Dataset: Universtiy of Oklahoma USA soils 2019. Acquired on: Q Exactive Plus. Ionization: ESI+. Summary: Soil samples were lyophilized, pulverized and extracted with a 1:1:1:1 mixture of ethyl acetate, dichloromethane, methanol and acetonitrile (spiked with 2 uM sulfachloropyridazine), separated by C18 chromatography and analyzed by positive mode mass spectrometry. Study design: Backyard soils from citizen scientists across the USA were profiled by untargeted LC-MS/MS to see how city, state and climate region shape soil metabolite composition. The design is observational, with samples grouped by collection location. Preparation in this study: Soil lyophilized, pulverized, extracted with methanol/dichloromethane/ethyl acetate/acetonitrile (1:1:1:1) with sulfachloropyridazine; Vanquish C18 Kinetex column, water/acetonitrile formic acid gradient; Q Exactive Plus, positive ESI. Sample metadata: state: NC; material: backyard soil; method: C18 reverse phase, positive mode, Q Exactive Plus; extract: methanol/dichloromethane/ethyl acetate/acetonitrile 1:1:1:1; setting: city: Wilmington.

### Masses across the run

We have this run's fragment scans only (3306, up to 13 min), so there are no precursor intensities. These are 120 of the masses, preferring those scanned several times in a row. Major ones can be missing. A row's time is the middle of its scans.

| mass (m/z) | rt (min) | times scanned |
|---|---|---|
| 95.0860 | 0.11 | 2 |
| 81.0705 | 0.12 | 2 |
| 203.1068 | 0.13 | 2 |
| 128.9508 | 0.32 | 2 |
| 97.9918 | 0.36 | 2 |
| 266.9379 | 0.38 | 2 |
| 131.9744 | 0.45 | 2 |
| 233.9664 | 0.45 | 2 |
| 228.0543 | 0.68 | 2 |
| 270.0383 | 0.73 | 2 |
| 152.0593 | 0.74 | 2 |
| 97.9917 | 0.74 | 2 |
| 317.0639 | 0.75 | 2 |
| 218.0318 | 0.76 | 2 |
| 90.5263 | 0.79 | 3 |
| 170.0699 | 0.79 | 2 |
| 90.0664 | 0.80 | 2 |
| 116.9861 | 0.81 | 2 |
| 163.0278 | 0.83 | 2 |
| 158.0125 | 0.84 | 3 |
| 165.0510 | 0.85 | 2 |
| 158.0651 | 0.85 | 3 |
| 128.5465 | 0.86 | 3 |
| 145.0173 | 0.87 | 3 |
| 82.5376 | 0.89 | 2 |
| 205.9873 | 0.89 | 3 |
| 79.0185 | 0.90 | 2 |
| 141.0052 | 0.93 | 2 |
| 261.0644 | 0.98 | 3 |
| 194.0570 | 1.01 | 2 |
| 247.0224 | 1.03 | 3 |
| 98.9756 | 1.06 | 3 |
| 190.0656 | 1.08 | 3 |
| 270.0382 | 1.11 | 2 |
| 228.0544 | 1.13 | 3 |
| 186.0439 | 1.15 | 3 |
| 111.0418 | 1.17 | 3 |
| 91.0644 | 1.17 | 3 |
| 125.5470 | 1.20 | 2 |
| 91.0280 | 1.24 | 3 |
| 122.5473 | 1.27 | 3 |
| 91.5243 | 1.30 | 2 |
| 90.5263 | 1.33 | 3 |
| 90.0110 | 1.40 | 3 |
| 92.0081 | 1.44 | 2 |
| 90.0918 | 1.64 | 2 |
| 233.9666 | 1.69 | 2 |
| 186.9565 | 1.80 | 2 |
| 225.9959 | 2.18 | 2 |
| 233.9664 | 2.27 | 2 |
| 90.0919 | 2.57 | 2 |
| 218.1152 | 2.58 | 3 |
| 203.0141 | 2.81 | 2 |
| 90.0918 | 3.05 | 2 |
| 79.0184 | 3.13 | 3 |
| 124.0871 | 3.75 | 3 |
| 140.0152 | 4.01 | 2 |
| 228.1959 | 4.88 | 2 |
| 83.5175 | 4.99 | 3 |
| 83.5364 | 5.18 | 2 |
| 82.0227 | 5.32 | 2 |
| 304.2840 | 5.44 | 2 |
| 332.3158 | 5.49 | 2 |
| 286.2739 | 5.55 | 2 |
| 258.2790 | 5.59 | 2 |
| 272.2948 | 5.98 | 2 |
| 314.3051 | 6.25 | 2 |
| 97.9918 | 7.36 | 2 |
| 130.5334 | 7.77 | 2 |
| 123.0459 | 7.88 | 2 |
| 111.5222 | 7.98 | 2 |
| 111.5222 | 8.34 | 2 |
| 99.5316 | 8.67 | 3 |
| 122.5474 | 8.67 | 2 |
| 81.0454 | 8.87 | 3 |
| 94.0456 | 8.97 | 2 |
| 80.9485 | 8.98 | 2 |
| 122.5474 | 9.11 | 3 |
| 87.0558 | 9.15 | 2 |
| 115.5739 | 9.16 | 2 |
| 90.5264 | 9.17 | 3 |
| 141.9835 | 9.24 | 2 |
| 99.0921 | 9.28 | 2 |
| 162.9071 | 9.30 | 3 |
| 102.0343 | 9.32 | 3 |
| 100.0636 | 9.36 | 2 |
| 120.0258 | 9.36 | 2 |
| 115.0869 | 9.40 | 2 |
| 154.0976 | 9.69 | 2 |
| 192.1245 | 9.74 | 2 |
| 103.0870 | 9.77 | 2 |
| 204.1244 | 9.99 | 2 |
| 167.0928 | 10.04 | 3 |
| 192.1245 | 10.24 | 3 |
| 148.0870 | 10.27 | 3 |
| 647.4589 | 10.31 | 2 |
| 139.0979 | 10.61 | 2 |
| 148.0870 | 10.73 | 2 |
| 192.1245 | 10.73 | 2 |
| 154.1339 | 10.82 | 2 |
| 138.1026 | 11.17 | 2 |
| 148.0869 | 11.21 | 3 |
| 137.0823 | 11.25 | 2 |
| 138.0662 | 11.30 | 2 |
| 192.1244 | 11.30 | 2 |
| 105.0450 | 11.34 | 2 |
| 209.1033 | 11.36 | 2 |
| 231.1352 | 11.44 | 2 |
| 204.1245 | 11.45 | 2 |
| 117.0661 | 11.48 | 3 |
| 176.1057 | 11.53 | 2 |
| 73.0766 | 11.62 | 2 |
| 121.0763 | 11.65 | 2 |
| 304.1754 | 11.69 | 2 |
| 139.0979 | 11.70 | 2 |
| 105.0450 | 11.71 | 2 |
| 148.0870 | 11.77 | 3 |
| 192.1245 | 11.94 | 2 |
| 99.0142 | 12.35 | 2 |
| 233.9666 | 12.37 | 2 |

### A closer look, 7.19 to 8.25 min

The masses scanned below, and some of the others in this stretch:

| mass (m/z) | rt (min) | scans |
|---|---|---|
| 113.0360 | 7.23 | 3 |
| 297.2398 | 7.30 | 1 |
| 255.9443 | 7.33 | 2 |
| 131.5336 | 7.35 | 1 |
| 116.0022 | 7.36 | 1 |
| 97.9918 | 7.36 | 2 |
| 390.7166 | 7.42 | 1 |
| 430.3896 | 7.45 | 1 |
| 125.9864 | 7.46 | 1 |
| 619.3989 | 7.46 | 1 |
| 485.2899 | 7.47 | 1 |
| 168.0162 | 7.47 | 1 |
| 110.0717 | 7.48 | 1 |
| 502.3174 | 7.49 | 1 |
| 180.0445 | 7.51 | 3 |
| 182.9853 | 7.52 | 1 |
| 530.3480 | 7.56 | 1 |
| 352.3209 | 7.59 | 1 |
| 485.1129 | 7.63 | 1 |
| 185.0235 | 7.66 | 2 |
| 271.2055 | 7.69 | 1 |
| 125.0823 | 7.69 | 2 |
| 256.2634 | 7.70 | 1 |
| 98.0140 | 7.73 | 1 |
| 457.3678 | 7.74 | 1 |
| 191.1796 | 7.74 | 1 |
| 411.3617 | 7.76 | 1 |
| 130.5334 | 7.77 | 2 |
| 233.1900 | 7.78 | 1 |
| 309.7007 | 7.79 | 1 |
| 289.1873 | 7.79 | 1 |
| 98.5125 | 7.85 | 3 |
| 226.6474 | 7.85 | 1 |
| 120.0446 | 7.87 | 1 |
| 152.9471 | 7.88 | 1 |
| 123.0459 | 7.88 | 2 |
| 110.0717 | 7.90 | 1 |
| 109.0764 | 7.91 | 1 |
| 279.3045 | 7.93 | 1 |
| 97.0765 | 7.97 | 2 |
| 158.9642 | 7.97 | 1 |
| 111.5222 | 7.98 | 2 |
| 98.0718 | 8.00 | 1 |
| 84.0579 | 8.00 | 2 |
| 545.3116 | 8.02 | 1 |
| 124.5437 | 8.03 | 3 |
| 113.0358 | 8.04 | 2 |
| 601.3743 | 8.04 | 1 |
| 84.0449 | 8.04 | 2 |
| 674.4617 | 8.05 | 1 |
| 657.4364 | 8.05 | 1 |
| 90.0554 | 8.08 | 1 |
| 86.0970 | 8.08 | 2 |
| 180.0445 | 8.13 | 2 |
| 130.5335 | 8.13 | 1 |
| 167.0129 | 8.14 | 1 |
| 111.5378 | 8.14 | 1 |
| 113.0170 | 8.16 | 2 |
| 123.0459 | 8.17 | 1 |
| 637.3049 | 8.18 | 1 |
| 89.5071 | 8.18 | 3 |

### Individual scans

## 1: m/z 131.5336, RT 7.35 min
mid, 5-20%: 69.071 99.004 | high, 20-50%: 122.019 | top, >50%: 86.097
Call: No formula scored well. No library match.

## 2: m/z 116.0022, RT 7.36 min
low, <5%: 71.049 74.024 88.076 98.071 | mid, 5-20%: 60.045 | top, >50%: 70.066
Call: No formula scored well. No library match.

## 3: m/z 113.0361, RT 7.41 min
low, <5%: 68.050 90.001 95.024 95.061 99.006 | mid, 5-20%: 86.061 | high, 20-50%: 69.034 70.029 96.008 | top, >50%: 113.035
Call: Neutral losses: HNCO to 70.029. [M+H]+ of C4H4N2O2; best candidate, uncertain: Uracil, O=c1cc[nH]c(=O)[nH]1.
Structure candidates for C4H4N2O2 [M+H]+, most likely first:
- Uracil, O=c1cc[nH]c(=O)[nH]1 52%
- none of these 48%

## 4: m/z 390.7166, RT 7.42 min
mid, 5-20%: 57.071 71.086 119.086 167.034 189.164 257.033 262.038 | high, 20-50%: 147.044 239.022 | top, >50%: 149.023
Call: Low-mass fragments fit 119.086 C9H11+, 71.086 C5H11+, 57.071 C4H9+. No formula scored well. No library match.

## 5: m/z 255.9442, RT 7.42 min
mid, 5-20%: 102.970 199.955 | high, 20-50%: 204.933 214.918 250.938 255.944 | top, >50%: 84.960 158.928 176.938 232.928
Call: Likely inorganic or metal-containing ion.

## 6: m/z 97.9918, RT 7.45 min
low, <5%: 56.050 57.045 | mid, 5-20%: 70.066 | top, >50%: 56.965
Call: Likely inorganic or metal-containing ion. A better scan would help confirm this.

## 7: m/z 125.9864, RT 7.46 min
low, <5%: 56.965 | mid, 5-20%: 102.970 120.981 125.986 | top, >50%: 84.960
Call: Reads as calcium adduct ion (CaC3H4NO2+).

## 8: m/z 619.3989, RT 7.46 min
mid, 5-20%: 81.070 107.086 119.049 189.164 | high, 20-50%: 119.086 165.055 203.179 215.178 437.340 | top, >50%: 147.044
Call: Tentatively 3-O-cis-Coumaroylmaslinic acid, CC1(C)CCC2(C(=O)O)CCC3(C)C(=CCC4C5(C)CC(O)C(OC(=O)C=Cc6ccc(O)cc6)C(C)(C)C5CCC43C)C2C1 or a related isomer (C39H54O6, [M+H]+). Class: Prenol lipids.
Structure candidates for C39H54O6 [M+H]+, most likely first:
- 3-O-cis-Coumaroylmaslinic acid, CC1(C)CCC2(C(=O)O)CCC3(C)C(=CCC4C5(C)CC(O)C(OC(=O)C=Cc6ccc(O)cc6)C(C)(C)C5CCC43C)C2C1 12%
- CC1CCC2(C(=O)O)CCC3(C)C(=CCC4C5(C)CC(O)C(OC(=O)C=Cc6ccc(O)cc6)C(C)(C)C5CCC43C)C2C1C 7%
- coumaroylhederagenin, CC1(C)CCC2(C(=O)O)CCC3(C)C(=CCC4C5(C)CCC(O)C(C)(COC(=O)C=Cc6ccc(O)cc6)C5CCC43C)C2C1 3%
- none of these 78%

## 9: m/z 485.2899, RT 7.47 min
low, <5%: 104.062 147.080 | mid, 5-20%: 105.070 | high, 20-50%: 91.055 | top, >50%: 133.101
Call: [M+H]+ of C29H40O6, probably CCCc1ccc(C2OC(C(O)CO)C3OC(c4ccc(CCC)cc4)OC(CCC)C3O2)cc1. Class: Benzene and substituted derivatives.
Structure candidates for C29H40O6 [M+H]+, most likely first:
- CCCc1ccc(C2OC(C(O)CO)C3OC(c4ccc(CCC)cc4)OC(CCC)C3O2)cc1 87%
- none of these 13%

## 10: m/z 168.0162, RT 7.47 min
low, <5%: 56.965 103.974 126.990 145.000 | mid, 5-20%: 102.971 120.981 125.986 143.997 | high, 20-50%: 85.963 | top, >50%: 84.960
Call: Likely inorganic or metal-containing ion.

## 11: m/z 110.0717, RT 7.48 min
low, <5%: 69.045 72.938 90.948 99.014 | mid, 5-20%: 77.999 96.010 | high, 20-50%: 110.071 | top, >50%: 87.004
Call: Best ion formula, uncertain: C5H8N3+. A better scan would help confirm this. Some main peaks are unassigned, so the spectrum may be mixed.

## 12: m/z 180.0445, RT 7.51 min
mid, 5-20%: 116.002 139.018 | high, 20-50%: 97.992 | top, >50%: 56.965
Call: Reads as calcium adduct ion (CaC6H10N3O+).

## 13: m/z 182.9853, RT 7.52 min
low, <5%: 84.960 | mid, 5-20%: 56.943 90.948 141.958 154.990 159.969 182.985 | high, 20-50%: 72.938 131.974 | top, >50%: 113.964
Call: Likely inorganic or metal-containing ion.

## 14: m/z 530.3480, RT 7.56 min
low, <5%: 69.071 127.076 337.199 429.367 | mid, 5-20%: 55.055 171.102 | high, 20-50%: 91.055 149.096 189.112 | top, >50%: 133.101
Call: Ion C31H48NO6+, likely [M+NH4]+ of C31H44O6; structure open. Class: Benzene and substituted derivatives.

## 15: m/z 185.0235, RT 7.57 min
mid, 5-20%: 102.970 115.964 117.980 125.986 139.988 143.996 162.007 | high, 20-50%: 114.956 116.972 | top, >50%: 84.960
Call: Likely inorganic or metal-containing ion.

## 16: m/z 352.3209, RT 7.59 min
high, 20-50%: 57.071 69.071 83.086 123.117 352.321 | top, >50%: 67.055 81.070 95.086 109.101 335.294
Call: Neutral losses: NH3 to 335.294. A weak lead: FA 22:3, C22H38O2, [M+NH4]+.

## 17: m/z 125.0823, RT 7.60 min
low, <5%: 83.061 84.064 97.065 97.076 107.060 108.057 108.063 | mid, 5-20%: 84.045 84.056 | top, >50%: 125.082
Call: Low-mass fragments fit 97.076 C5H9N2+, 84.045 C4H6NO+, 83.061 C4H7N2+. Commonly read as 84.045 (glutamate or glutamine fragment), though other structures fit. No formula scored well. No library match.

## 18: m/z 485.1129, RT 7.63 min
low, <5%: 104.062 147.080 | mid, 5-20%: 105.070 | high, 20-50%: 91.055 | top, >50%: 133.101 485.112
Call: Low-mass fragments fit 133.101 C10H13+, 105.070 C8H9+, 91.055 C7H7+. Commonly read as 91.055 (benzyl or tropylium), though other structures fit. Formula candidates: C17H25O16+, score 0.81. If right, neutral C17H24O16, [M+H]+. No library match.

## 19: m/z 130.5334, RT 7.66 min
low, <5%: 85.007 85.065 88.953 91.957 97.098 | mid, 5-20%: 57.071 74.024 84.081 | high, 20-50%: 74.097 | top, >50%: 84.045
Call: No formula scored well. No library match.

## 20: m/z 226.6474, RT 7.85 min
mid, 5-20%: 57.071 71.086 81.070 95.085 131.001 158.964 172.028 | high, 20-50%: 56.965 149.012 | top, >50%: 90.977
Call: No formula scored well. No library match.

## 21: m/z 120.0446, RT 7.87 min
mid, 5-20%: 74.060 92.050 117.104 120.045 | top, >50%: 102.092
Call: Neutral losses: CO to 92.050. Best ion formula, uncertain: C7H6NO+. The call may need more than this one scan.

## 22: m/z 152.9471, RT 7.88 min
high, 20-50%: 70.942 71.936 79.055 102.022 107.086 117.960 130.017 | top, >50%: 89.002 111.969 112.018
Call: No formula scored well. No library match.

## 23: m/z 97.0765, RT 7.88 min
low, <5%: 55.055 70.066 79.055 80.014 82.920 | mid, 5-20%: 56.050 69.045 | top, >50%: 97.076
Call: Neutral losses: HCN to 70.066, C2H4 to 69.045. Best ion formula, uncertain: C5H9N2+.

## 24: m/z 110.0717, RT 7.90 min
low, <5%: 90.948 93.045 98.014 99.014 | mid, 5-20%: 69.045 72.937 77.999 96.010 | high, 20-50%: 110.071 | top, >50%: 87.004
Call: Ion C5H8N3+, likely [M+H]+ of C5H7N3; structure open. Some main peaks are unassigned, so the spectrum may be mixed.

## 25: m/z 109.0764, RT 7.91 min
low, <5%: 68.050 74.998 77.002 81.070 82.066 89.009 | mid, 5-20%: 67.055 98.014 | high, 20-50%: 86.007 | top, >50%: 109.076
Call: Neutral losses: HCN to 82.066. Ion C6H9N2+, likely [M+H]+ of C6H8N2; structure open.

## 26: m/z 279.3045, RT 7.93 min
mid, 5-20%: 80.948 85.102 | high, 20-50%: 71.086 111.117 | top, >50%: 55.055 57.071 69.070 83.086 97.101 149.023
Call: Ion formula C20H39+; adduct and structure open.
Structure candidates for C20H40O [M+H-H2O]+, most likely first:
- phytol, CC(=CCO)CCCC(C)CCCC(C)CCCC(C)C 38%
- Isophytol, C=CC(C)(O)CCCC(C)CCCC(C)CCCC(C)C 6%
- 1-methylcyclononadecan-1-ol, CC1(O)CCCCCCCCCCCCCCCCCC1 4%
- 2-methylnonadec-10-en-2-ol, CCCCCCCCC=CCCCCCCCC(C)(C)O 4%
- none of these 48%

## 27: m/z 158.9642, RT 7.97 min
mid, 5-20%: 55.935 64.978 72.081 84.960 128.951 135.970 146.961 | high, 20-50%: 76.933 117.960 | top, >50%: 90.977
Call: Likely salt cluster ion.

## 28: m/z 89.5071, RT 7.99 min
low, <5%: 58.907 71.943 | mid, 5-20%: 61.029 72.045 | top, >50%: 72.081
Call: No formula scored well. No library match.

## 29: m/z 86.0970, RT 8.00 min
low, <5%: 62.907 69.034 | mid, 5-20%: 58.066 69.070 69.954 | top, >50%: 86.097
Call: Neutral losses: NH3 to 69.070, C2H4 to 58.066. Ion C5H12N+, likely [M+H]+ of C5H11N; structure open.

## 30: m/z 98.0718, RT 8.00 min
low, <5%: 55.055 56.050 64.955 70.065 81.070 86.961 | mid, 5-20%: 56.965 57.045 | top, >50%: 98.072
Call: Best ion formula, uncertain: C4H8N3+. The call may need more than this one scan.

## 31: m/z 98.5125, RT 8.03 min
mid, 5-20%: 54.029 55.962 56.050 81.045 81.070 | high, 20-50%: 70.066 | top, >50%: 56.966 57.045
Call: No formula scored well. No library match.

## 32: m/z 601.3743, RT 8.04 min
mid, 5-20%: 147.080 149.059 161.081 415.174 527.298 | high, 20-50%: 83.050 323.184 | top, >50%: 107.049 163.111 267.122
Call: Best ion formula, uncertain: C35H53O8+.
Structure candidates for C35H52O8 [M+H]+, most likely first:
- CC(C)(C)c1cc(CCC(=O)OCC(CO)(CO)COC(=O)CCc2cc(C(C)(C)C)c(O)c(C(C)(C)C)c2)ccc1O (in silico) 16%
- none of these 84%

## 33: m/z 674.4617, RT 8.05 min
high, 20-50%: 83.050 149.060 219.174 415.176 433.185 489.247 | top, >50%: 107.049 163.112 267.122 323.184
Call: [M+NH4]+ of C39H60O8, probably CC(C)(C)c1cc(CCC(=O)OCC(CO)(CO)COC(=O)CCc2cc(C(C)(C)C)c(O)c(C(C)(C)C)c2)cc(C(C)(C)C)c1O. Class: Benzene and substituted derivatives.
Structure candidates for C39H60O8 [M+NH4]+, most likely first:
- CC(C)(C)c1cc(CCC(=O)OCC(CO)(CO)COC(=O)CCc2cc(C(C)(C)C)c(O)c(C(C)(C)C)c2)cc(C(C)(C)C)c1O 76%
- none of these 24%

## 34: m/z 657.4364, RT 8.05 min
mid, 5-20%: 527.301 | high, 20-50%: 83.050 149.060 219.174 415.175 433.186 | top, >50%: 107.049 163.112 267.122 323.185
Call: Comes out with scan 33, and together they fit one molecule, C39H60O8, as [M+NH4]+ there and [M+H]+ here. [M+H]+ of C39H60O8, probably CC(C)(C)c1cc(CCC(=O)OCC(CO)(CO)COC(=O)CCc2cc(C(C)(C)C)c(O)c(C(C)(C)C)c2)cc(C(C)(C)C)c1O. Class: Benzene and substituted derivatives.
Structure candidates for C39H60O8 [M+H]+, most likely first:
- CC(C)(C)c1cc(CCC(=O)OCC(CO)(CO)COC(=O)CCc2cc(C(C)(C)C)c(O)c(C(C)(C)C)c2)cc(C(C)(C)C)c1O 72%
- none of these 28%

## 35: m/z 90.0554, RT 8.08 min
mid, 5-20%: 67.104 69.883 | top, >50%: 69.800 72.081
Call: Ion formula C3H8NO2+; adduct and structure open. A better scan would help confirm this. Some main peaks are unassigned, so the spectrum may be mixed.

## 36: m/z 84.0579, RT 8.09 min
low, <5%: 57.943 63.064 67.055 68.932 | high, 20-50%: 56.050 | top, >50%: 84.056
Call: Low-mass fragments fit 67.055 C5H7+, 56.050 C3H6N+. No formula scored well. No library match.

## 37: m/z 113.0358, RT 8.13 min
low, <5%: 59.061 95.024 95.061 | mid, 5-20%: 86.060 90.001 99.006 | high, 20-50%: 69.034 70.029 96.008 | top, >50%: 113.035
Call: Neutral losses: NH3 to 96.008, HNCO to 70.029. Low-mass fragments fit 96.008 C4H2NO2+, 95.024 C4H3N2O+, 70.029 C3H4NO+, 69.034 C4H5O+. No formula scored well. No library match.

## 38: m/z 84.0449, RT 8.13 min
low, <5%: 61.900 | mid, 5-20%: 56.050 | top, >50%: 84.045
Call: Neutral losses: CO to 56.050. Ion formula C4H6NO+; adduct and structure open. A better scan would help confirm this.

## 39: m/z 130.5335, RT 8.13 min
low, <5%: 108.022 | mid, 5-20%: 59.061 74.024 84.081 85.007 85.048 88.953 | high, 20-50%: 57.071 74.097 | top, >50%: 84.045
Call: No formula scored well. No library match.

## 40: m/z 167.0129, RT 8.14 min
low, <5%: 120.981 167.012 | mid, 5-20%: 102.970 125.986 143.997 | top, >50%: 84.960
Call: Reads as calcium adduct ion (CaC5H7N2O2+).

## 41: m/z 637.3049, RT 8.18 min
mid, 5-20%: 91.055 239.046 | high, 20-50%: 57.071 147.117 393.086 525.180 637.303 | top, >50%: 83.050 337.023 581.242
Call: Neutral losses: C4H8 to 581.242. Best ion formula, uncertain: C33H51O8P2+.
Structure candidates for C33H50O8P2 [M+H]+, most likely first:
- CC(C)(C)c1ccc(OP2(=O)OCC3(CO2)COP(=O)(Oc2ccc(C(C)(C)C)cc2C(C)(C)C)OC3)c(C(C)(C)C)c1 49%
- none of these 51%

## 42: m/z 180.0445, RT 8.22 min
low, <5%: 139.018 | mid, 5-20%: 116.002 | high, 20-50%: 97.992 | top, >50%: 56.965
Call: Reads as calcium adduct ion (CaC6H10N3O+).

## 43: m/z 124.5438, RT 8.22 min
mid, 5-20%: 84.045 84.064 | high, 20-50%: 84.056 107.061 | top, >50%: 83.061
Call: No formula scored well. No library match.

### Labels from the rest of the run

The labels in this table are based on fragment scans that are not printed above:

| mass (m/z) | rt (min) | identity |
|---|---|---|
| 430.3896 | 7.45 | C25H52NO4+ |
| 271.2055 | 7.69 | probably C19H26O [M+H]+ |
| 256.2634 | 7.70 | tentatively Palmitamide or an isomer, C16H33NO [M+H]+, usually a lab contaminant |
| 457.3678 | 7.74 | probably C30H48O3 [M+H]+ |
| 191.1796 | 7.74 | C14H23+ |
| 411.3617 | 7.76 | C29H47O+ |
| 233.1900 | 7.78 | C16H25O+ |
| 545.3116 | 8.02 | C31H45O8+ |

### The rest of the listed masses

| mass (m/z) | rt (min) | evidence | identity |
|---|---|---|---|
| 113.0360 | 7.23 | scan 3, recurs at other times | tentatively Uracil, C4H4N2O2 [M+H]+ (perhaps background, or a peak's tail) |
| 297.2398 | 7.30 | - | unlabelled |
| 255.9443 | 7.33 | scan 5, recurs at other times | probably an inorganic or metal-containing ion (perhaps background, or a peak's tail) |
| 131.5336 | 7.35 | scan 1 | unlabelled |
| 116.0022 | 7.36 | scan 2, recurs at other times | unlabelled (perhaps background, or a peak's tail) |
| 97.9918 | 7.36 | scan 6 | probably an inorganic or metal-containing ion |
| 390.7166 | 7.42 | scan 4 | unlabelled |
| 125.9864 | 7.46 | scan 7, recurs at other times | probably a calcium adduct ion (perhaps background, or a peak's tail) |
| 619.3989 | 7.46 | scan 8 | tentatively 3-O-cis-Coumaroylmaslinic acid or an isomer, C39H54O6 [M+H]+ |
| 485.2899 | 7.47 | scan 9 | likely CCCc1ccc(C2OC(C(O)CO)C3OC(c4ccc(CCC)cc4)OC(CCC)C3O2)cc1, C29H40O6 [M+H]+ |
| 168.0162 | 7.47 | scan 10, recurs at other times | probably an inorganic or metal-containing ion (perhaps background, or a peak's tail) |
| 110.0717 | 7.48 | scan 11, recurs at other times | tentatively C5H8N3+ (the spectrum may be mixed) (perhaps background, or a peak's tail) |
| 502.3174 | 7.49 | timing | probably [M+NH4]+ of the molecule that gives 485.2899 (C29H40O6) |
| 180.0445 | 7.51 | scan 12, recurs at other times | probably a calcium adduct ion (perhaps background, or a peak's tail) |
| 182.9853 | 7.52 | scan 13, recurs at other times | probably an inorganic or metal-containing ion (perhaps background, or a peak's tail) |
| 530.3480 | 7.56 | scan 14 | probably C31H44O6 [M+NH4]+ |
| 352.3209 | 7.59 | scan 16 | tentatively FA 22:3, C22H38O2 [M+NH4]+ |
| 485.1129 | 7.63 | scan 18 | unlabelled |
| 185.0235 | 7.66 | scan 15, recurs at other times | probably an inorganic or metal-containing ion (perhaps background, or a peak's tail) |
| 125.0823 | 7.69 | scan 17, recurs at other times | unlabelled (perhaps background, or a peak's tail) |
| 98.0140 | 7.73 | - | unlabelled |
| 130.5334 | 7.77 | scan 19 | unlabelled |
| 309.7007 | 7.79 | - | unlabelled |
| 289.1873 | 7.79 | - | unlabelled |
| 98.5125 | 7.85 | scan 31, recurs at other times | unlabelled (perhaps background, or a peak's tail) |
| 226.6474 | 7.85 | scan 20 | unlabelled |
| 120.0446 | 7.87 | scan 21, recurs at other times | tentatively C7H6NO+ (perhaps background, or a peak's tail) |
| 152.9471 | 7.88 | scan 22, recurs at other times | unlabelled (perhaps background, or a peak's tail) |
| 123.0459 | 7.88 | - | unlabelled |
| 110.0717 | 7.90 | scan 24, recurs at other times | probably C5H7N3 [M+H]+ (the spectrum may be mixed) (perhaps background, or a peak's tail) |
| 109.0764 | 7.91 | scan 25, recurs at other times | probably C6H8N2 [M+H]+ (perhaps background, or a peak's tail) |
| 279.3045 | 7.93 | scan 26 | C20H39+ |
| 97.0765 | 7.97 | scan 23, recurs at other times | tentatively C5H9N2+ (perhaps background, or a peak's tail) |
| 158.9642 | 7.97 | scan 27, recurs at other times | probably a salt cluster ion (perhaps background, or a peak's tail) |
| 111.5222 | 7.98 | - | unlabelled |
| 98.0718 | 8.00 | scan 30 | tentatively C4H8N3+ |
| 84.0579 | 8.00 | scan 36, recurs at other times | unlabelled (perhaps background, or a peak's tail) |
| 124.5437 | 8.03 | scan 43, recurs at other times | unlabelled (perhaps background, or a peak's tail) |
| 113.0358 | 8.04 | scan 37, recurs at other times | unlabelled (perhaps background, or a peak's tail) |
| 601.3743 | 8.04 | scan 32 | tentatively C35H53O8+ |
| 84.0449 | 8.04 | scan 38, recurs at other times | probably C4H6NO+ (perhaps background, or a peak's tail) |
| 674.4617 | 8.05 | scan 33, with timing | probably [M+NH4]+ of the molecule that gives 657.4364 (C39H60O8), usually a lab contaminant |
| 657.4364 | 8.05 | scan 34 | likely CC(C)(C)c1cc(CCC(=O)OCC(CO)(CO)COC(=O)CCc2cc(C(C)(C)C)c(O)c(C(C)(C)C)c2)cc(C(C)(C)C)c1O, C39H60O8 [M+H]+, usually a lab contaminant |
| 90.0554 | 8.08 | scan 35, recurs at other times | probably C3H8NO2+ (the spectrum may be mixed) (perhaps background, or a peak's tail) |
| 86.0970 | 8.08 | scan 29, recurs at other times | probably C5H11N [M+H]+ (perhaps background, or a peak's tail) |
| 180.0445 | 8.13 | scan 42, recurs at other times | probably a calcium adduct ion (perhaps background, or a peak's tail) |
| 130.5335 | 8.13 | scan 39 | unlabelled |
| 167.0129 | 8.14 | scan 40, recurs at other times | probably a calcium adduct ion (perhaps background, or a peak's tail) |
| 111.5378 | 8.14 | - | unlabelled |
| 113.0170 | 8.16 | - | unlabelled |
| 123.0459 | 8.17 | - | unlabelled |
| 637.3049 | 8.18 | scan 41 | tentatively C33H51O8P2+ |
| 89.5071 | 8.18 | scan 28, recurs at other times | unlabelled (perhaps background, or a peak's tail) |

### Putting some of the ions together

- At 7.47 min, 2 masses probably come from one molecule, likely CCCc1ccc(C2OC(C(O)CO)C3OC(c4ccc(CCC)cc4)OC(CCC)C3O2)cc1 (C29H40O6): 485.2899 [M+H]+ and 502.3174 [M+NH4]+.
- At 8.05 min, 2 masses probably come from one molecule, likely CC(C)(C)c1cc(CCC(=O)OCC(CO)(CO)COC(=O)CCc2cc(C(C)(C)C)c(O)c(C(C)(C)C)c2)cc(C(C)(C)C)c1O (C39H60O8), usually a lab contaminant: 657.4364 [M+H]+ and 674.4617 [M+NH4]+.